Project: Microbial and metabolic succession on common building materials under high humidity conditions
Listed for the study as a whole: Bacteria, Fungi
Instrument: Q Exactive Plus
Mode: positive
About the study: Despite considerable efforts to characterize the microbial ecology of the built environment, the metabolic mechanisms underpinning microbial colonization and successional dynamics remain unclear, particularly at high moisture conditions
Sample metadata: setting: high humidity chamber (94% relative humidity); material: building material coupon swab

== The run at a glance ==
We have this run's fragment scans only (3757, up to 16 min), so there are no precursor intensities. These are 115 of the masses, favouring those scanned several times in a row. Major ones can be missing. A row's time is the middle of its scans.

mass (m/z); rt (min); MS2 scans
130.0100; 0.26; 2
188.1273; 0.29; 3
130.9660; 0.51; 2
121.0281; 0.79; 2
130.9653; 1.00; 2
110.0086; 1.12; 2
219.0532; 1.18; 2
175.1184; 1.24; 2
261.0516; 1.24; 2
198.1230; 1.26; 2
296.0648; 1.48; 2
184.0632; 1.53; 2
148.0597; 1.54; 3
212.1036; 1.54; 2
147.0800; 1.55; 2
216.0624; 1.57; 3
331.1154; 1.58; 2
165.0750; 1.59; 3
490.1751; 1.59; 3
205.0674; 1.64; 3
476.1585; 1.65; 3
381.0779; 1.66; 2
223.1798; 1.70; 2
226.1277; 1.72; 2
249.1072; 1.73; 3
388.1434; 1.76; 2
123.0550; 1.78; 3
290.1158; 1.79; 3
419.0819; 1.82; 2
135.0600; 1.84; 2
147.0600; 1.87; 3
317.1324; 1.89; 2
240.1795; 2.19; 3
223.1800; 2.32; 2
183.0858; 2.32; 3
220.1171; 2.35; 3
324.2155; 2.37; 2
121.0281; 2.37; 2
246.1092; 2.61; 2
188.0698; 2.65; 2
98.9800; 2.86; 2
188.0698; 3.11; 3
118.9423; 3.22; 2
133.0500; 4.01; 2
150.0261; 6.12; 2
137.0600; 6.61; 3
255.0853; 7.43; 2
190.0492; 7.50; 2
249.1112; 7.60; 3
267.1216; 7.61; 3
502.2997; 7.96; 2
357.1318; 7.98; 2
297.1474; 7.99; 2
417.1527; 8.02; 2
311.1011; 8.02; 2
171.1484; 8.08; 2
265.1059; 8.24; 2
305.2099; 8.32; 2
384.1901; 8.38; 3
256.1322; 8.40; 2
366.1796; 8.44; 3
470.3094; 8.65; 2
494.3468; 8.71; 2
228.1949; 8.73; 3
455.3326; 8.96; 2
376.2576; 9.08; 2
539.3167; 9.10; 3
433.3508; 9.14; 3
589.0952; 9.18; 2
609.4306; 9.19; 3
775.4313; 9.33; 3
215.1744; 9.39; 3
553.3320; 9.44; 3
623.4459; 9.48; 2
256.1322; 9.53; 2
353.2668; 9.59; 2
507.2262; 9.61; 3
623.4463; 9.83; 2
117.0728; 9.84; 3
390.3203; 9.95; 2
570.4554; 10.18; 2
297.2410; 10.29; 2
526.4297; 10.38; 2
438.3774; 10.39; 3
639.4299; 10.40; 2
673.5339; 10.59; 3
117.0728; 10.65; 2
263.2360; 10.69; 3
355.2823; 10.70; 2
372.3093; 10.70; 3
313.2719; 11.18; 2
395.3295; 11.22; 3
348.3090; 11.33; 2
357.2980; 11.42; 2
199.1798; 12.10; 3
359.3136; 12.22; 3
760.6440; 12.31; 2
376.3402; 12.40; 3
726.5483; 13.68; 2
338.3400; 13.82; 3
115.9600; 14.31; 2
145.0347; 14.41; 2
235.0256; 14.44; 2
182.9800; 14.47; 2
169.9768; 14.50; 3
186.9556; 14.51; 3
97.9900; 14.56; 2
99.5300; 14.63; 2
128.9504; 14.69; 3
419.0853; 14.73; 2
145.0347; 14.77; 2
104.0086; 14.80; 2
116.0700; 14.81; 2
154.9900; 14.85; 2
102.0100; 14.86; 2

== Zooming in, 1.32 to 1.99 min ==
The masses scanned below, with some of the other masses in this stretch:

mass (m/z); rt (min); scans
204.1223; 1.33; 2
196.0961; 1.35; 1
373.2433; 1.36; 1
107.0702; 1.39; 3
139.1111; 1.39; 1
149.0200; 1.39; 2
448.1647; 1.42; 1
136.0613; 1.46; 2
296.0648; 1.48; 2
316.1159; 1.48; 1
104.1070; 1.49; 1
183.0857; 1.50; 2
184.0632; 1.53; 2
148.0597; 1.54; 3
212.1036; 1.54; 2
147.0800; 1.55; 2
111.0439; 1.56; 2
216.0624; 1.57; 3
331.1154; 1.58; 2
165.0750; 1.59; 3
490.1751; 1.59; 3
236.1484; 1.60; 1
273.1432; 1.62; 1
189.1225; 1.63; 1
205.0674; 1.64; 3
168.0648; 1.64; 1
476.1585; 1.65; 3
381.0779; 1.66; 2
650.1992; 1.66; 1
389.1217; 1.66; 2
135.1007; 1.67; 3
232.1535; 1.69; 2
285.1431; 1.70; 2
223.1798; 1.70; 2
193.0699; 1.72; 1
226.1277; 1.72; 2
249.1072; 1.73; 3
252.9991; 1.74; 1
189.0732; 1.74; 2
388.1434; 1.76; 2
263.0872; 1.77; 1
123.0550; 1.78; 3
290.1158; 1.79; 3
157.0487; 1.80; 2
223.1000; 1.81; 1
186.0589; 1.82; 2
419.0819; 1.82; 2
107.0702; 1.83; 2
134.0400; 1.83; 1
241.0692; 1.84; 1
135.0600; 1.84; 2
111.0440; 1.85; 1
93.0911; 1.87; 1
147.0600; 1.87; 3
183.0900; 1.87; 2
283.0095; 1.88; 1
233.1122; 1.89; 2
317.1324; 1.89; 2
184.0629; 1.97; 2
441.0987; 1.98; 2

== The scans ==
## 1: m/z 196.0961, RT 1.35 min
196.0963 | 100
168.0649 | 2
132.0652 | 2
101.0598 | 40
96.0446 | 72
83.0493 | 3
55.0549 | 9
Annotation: The ion is C10H14NO3+. Estimated probability 0.99.
Candidates for C10H13NO3 [M+H]+, with the chance of each: 5-(4-oxo-1-pyridinyl)pentanoic acid, O=C(O)CCCCn1ccc(=O)cc1 (0.14) | O=C([O-])CCCC[n+]1cccc(O)c1 (in silico) (0.03) | none of these (0.83)
Annotated peaks: 196.0963: C10H14NO3+ precursor | 101.0598: C5H9O2+ loss of C5H5NO | 96.0446: C5H6NO+ | 83.0493: C5H7O+ | 55.0549: C4H7+

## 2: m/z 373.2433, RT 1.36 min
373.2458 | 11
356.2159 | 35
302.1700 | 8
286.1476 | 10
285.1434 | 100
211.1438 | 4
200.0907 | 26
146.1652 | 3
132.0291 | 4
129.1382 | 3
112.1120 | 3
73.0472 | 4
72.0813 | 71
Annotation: Likely formula C17H32N4O5 ([M+H]+, ion C17H33N4O5+). Estimated probability 0.99. Class: Carboxylic acids and derivatives.
Candidates for C17H32N4O5 [M+H]+, with the chance of each: Kojistatin A, CCC(C)C(NC(=O)C1OC1C(=O)O)C(=O)NCCCCNCCCN (0.19) | CC(C)CC(NC(=O)C1OC1C(=O)O)C(=O)N(CCCN)CCCCN (0.10) | CCC(C)C(NC(=O)C1OC1C(=O)O)C(=O)NCCCNCCCCN (in silico) (0.06) | none of these (0.65)
Annotated peaks: 373.2458: C17H33N4O5+ precursor | 356.2159: C17H30N3O5+ loss of NH3 | 302.1700: C13H24N3O5+ loss of C4H9N | 285.1434: C13H21N2O5+ loss of C4H12N2 | 211.1438: C11H19N2O2+ | 200.0907: C9H14NO4+ | 132.0291: C4H6NO4+ | 72.0813: C4H10N+

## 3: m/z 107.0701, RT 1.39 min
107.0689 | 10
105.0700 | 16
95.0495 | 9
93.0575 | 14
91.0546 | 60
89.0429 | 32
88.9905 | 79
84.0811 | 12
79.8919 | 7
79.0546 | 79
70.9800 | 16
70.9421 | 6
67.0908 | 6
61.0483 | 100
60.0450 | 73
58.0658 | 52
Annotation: By mass alone: 84.0811 C5H10N+, 60.0450 C2H6NO+, 58.0658 C3H8N+.

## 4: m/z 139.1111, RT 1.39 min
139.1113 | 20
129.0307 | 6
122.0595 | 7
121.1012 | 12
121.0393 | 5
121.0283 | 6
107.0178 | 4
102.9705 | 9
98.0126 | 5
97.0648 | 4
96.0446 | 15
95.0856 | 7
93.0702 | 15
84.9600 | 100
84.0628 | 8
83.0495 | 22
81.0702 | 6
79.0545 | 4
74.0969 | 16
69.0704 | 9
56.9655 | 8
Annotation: Best ion formula, uncertain: C9H15O+. This scan alone may not settle the call. Much of the strong signal is not assigned to this ion.

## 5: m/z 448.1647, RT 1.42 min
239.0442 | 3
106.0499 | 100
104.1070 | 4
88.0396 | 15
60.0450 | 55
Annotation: By mass alone: 106.0499 C3H8NO3+, 88.0396 C3H6NO2+, 60.0450 C2H6NO+.

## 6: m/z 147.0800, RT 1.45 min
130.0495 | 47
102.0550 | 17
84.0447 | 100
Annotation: Unknown.

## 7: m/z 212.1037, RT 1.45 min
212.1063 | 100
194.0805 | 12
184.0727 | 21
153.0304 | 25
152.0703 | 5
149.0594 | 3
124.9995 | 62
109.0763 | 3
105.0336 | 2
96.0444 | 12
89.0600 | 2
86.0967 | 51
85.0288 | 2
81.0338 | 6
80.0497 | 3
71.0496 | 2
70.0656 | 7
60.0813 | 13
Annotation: Losses from the precursor: C2H4 to 184.0727, C3H9N to 153.0304. Candidate ion formulas, none certain: C7H19NO4P+, score 0.62. Assuming C7H19NO4P+: fragment formulas: 184.0727 C5H15NO4P+, 153.0304 C4H10O4P+, 124.9995 C2H6O4P+, 96.0444 C5H6NO+, 86.0967 C5H12N+, 81.0338 C5H5O+, 80.0497 C5H6N+, 70.0656 C4H8N+, 60.0813 C3H10N+.

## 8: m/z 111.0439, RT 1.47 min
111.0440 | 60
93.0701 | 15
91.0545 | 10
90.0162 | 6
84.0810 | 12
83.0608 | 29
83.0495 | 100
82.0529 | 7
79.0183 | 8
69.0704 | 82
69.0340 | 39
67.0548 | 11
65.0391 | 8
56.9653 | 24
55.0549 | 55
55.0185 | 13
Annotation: Losses from the precursor: CO to 83.0495, C2H2O to 69.0340, CO2 to 67.0548. By mass alone: 83.0495 C5H7O+, 79.0183 C5H3O+, 69.0340 C4H5O+, 67.0548 C5H7+, 65.0391 C5H5+, 55.0549 C4H7+, 55.0185 C3H3O+.

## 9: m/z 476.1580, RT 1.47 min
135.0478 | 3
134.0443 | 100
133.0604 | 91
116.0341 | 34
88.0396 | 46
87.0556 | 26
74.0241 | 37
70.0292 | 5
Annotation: By mass alone: 116.0341 C4H6NO3+, 88.0396 C3H6NO2+, 87.0556 C3H7N2O+, 74.0241 C2H4NO2+. Candidate ion formulas, none certain: C21H26N5O6S+, score 0.14; C29H22N3O4+, score 0.09.

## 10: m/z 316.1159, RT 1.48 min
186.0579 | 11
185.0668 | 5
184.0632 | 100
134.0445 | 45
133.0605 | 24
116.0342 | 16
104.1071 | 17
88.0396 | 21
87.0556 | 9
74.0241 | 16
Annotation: By mass alone: 116.0342 C4H6NO3+, 104.1071 C5H14NO+, 88.0396 C3H6NO2+, 87.0556 C3H7N2O+, 74.0241 C2H4NO2+.

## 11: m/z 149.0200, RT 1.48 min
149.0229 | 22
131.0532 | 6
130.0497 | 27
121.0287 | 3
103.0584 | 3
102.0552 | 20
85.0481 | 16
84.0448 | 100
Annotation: The ion is C6H6NaO3+. Another ion of the same compound would help confirm this. Much of the strong signal is not assigned to this ion.

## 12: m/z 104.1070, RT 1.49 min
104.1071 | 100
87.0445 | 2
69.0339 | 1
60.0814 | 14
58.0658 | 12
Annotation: The ion is C5H14NO+. Estimated probability 1.00. Class: Organonitrogen compounds. Possibly formed in the source.
Annotated peaks: 104.1071: C5H14NO+ precursor | 60.0814: C3H10N+ loss of C2H4O | 58.0658: C3H8N+ loss of C2H6O

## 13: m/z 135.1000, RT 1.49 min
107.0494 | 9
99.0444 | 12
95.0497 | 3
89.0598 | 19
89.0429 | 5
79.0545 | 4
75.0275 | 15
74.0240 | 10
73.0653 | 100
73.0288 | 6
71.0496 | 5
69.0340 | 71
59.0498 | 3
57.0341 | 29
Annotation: [M+H]+ of C6H14O3, probably 2-(2-Ethoxyethoxy)ethanol, CCOCCOCCO. Estimated probability 0.75. Class: Organooxygen compounds.
Candidates for C6H14O3 [M+H]+, with the chance of each: 2-(2-Ethoxyethoxy)ethanol, CCOCCOCCO (0.75) | none of these (0.25)
Annotated peaks: 89.0598: C4H9O2+ loss of C2H6O | 73.0653: C4H9O+ from *CCOCC | 73.0288: C3H5O2+ | 71.0496: C4H7O+ | 69.0340: C4H5O+ | 57.0341: C3H5O+

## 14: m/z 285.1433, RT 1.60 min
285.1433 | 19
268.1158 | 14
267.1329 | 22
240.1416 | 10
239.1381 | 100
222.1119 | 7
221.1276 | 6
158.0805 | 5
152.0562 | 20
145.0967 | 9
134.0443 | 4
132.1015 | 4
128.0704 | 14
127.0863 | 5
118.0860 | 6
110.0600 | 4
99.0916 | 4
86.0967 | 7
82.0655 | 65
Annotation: Likely formula C13H20N2O5 ([M+H]+, ion C13H21N2O5+). Estimated probability 0.75. Class: Carboxylic acids and derivatives.
Annotated peaks: 285.1433: C13H21N2O5+ precursor | 267.1329: C13H19N2O4+ loss of H2O | 239.1381: C12H19N2O3+ loss of CH2O2 | 222.1119: C12H16NO3+ loss of CH5NO2 | 221.1276: C12H17N2O2+ loss of CH2O2 + H2O | 158.0805: C7H12NO3+ | 145.0967: C6H13N2O2+ | 128.0704: C6H10NO2+ | 127.0863: C6H11N2O+ | 118.0860: C5H12NO2+ | 110.0600: C6H8NO+ | 86.0967: C5H12N+ | 82.0655: C5H8N+

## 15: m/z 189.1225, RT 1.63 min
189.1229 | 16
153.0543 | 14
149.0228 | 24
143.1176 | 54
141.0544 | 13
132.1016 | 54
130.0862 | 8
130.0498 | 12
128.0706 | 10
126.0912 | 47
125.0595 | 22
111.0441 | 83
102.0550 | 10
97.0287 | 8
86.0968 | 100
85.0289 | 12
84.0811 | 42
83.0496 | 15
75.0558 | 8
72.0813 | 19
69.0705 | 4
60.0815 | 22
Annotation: Likely formula C8H16N2O3 ([M+H]+, ion C8H17N2O3+). Estimated probability 0.92. Class: Carboxylic acids and derivatives.
Candidates for C8H16N2O3 [M+H]+, with the chance of each: Gly-Ile, CCC(C)C(NC(=O)CN)C(=O)O (0.18) | Gly-Leu, CC(C)CC(NC(=O)CN)C(=O)O (0.03) | none of these (0.79)
Annotated peaks: 189.1229: C8H17N2O3+ precursor | 143.1176: C7H15N2O+ loss of CH2O2 | 132.1016: C6H14NO2+ loss of C2H3NO | 130.0862: C6H12NO2+ loss of C2H5NO | 130.0498: C5H8NO3+ loss of C3H9N | 128.0706: C6H10NO2+ loss of C2H7NO | 126.0912: C7H12NO+ loss of CH5NO2 | 125.0595: C7H9O2+ | 111.0441: C6H7O2+ | 102.0550: C4H8NO2+ loss of C4H9NO | 97.0287: C5H5O2+ | 86.0968: C5H12N+ | 85.0289: C4H5O2+ | 84.0811: C5H10N+ | 83.0496: C5H7O+ | 75.0558: C2H7N2O+ | 72.0813: C4H10N+ | 69.0705: C5H9+ | 60.0815: C3H10N+

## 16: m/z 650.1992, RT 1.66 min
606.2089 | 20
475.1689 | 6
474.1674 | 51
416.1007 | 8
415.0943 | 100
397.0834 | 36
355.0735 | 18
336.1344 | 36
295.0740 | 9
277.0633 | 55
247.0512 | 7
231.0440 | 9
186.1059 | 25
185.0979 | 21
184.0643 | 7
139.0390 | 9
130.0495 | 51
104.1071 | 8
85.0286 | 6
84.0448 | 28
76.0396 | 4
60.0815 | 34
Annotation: Losses from the precursor: CO2 to 606.2089, C6H8O6 to 474.1674. By mass alone: 139.0390 C7H7O3+, 130.0495 C5H8NO3+, 104.1071 C5H14NO+, 85.0286 C4H5O2+, 84.0448 C4H6NO+, 60.0815 C3H10N+.

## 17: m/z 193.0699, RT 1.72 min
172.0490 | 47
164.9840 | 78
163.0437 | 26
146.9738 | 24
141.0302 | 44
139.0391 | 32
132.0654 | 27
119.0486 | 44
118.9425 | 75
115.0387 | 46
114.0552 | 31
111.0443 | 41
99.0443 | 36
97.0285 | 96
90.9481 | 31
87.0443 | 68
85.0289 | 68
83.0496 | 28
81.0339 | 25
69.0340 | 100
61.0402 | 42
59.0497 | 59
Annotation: Likely formula C7H12O6 ([M+H]+, ion C7H13O6+). Estimated probability 0.95.
Annotated peaks: 139.0391: C7H7O3+ loss of 3 H2O | 115.0387: C5H7O3+ loss of C2H6O3 | 111.0443: C6H7O2+ | 99.0443: C5H7O2+ loss of C2H6O4 | 97.0285: C5H5O2+ | 87.0443: C4H7O2+ | 85.0289: C4H5O2+ | 83.0496: C5H7O+ | 81.0339: C5H5O+ | 69.0340: C4H5O+ | 59.0497: C3H7O+

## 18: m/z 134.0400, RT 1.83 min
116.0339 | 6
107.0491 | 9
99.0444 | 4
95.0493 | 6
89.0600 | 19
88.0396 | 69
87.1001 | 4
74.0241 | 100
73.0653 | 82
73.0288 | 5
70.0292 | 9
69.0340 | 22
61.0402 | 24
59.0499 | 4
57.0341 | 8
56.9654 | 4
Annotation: By mass alone: 89.0600 C4H9O2+, 73.0653 C4H9O+, 70.0292 C3H4NO+, 57.0341 C3H5O+.

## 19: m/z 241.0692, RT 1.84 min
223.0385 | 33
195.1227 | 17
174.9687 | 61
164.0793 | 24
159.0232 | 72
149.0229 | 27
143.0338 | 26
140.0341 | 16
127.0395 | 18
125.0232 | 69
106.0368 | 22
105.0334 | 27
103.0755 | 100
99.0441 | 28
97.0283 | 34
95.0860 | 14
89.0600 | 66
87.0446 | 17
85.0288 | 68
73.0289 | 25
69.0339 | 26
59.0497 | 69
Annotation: Best ion formula, uncertain: C11H13O6+. Estimated probability 0.81.
Candidates for C11H12O6 [M+H]+, with the chance of each: COC(=O)CC1=C(C(=O)OC)C2OC=CC2O1 (0.04) | (4-methoxy-6-oxopyran-2-yl)methyl (Z)-3-hydroxybut-2-enoate, COc1cc(COC(=O)C=C(C)O)oc(=O)c1 (0.04) | (5-hydroxy-4-oxopyran-2-yl)methyl 4-oxopentanoate, CC(=O)CCC(=O)OCc1cc(=O)c(O)co1 (0.03) | none of these (0.89)
Annotated peaks: 149.0229: C8H5O3+ loss of C3H8O3 | 143.0338: C6H7O4+ loss of C5H6O2 | 127.0395: C6H7O3+ | 125.0232: C6H5O3+ | 105.0334: C7H5O+ | 99.0441: C5H7O2+ | 97.0283: C5H5O2+ | 95.0860: C7H11+ | 89.0600: C4H9O2+ | 87.0446: C4H7O2+ | 85.0288: C4H5O2+ | 73.0289: C3H5O2+ | 69.0339: C4H5O+ | 59.0497: C3H7O+

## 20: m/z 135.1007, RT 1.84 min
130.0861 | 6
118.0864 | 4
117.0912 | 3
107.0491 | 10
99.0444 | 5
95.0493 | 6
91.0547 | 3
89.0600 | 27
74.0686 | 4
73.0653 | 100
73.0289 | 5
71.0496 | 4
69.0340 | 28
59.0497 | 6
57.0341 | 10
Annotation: [M+H]+ of C6H14O3, probably 2-(2-Ethoxyethoxy)ethanol, CCOCCOCCO. Estimated probability 0.77. Class: Organooxygen compounds.
Candidates for C6H14O3 [M+H]+, with the chance of each: 2-(2-Ethoxyethoxy)ethanol, CCOCCOCCO (0.77) | none of these (0.23)
Annotated peaks: 89.0600: C4H9O2+ loss of C2H6O | 73.0653: C4H9O+ from *CCOCC | 73.0289: C3H5O2+ | 69.0340: C4H5O+ | 59.0497: C3H7O+ loss of C3H8O2 | 57.0341: C3H5O+

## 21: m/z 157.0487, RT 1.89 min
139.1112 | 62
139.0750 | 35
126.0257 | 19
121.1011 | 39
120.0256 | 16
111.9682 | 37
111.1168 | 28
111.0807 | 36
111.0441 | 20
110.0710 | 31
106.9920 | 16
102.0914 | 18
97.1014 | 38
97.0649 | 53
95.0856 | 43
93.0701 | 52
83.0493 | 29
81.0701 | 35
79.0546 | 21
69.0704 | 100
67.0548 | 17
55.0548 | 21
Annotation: Best ion formula, uncertain: C7H9O4+.

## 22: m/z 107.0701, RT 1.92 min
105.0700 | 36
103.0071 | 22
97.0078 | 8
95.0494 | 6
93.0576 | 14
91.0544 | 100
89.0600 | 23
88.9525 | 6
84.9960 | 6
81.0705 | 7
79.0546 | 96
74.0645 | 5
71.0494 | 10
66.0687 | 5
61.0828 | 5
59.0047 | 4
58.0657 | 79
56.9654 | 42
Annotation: Likely formula C4H10O3 ([M+H]+, ion C4H11O3+). Much of the strong signal is not assigned to this ion.

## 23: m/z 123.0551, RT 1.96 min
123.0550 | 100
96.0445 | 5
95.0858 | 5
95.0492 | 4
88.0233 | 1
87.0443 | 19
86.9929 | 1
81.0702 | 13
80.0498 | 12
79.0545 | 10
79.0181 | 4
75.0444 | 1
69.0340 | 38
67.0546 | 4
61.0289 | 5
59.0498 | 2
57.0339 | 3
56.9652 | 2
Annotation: [M+H]+ of C6H6N2O, probably Nicotinamide, NC(=O)c1cccnc1. Estimated probability 0.71. Class: Pyridines and derivatives.
Candidates for C6H6N2O [M+H]+, with the chance of each: Nicotinamide, NC(=O)c1cccnc1 (0.71) | Isonicotinamide, NC(=O)c1ccncc1 (0.17) | none of these (0.12)
Annotated peaks: 123.0550: C6H7N2O+ precursor | 96.0445: C5H6NO+ loss of HCN | 80.0498: C5H6N+ loss of HNCO | 79.0181: C5H3O+ loss of CH4N2 | 69.0340: C4H5O+ loss of C2H2N2 | 67.0546: C5H7+ loss of CN2O | 57.0339: C3H5O+ loss of C3H2N2

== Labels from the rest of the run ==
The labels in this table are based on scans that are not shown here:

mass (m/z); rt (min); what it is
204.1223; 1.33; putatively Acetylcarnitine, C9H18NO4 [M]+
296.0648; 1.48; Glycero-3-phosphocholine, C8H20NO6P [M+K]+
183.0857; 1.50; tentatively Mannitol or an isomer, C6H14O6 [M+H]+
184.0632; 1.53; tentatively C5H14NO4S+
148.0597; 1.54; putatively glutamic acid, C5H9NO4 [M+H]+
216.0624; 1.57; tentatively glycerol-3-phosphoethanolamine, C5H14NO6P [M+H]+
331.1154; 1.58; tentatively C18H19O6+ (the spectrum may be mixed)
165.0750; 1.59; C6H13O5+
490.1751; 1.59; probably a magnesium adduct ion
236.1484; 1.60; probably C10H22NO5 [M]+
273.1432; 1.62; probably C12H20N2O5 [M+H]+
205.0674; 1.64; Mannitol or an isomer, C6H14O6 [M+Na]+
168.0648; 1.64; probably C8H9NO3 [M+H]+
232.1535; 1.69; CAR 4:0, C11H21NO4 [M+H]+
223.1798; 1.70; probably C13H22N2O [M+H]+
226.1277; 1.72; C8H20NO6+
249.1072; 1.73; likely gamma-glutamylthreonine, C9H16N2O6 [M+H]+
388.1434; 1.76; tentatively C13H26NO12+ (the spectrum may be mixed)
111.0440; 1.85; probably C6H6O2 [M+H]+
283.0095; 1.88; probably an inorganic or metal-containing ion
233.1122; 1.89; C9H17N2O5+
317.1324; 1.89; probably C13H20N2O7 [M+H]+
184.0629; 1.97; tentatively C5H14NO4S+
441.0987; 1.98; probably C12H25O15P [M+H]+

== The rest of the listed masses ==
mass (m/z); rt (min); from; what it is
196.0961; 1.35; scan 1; C10H14NO3+
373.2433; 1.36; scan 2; probably C17H32N4O5 [M+H]+
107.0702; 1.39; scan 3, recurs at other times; unknown (perhaps background, or a peak's tail)
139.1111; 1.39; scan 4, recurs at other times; tentatively C9H15O+ (the spectrum may be mixed) (perhaps background, or a peak's tail)
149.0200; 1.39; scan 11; probably C6H6NaO3+ (the spectrum may be mixed)
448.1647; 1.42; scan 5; unknown
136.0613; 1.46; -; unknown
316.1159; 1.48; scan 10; unknown
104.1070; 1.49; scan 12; C5H14NO+
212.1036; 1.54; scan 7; unknown
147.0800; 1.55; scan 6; unknown
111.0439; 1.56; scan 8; unknown
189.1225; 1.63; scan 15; probably C8H16N2O3 [M+H]+
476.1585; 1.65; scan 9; unknown
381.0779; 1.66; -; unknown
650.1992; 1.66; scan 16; unknown
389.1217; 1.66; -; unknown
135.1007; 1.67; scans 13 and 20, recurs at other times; likely 2-(2-Ethoxyethoxy)ethanol, C6H14O3 [M+H]+, usually a lab contaminant (perhaps background, or a peak's tail)
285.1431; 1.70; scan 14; probably C13H20N2O5 [M+H]+
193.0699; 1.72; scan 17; probably C7H12O6 [M+H]+
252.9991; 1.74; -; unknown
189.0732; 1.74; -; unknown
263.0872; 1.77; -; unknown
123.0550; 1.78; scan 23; likely Nicotinamide, C6H6N2O [M+H]+
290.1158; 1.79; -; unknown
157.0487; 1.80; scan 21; tentatively C7H9O4+
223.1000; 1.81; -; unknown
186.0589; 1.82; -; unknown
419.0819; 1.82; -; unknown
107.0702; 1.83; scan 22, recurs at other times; probably C4H10O3 [M+H]+ (the spectrum may be mixed) (perhaps background, or a peak's tail)
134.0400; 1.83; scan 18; unknown
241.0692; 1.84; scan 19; tentatively C11H13O6+
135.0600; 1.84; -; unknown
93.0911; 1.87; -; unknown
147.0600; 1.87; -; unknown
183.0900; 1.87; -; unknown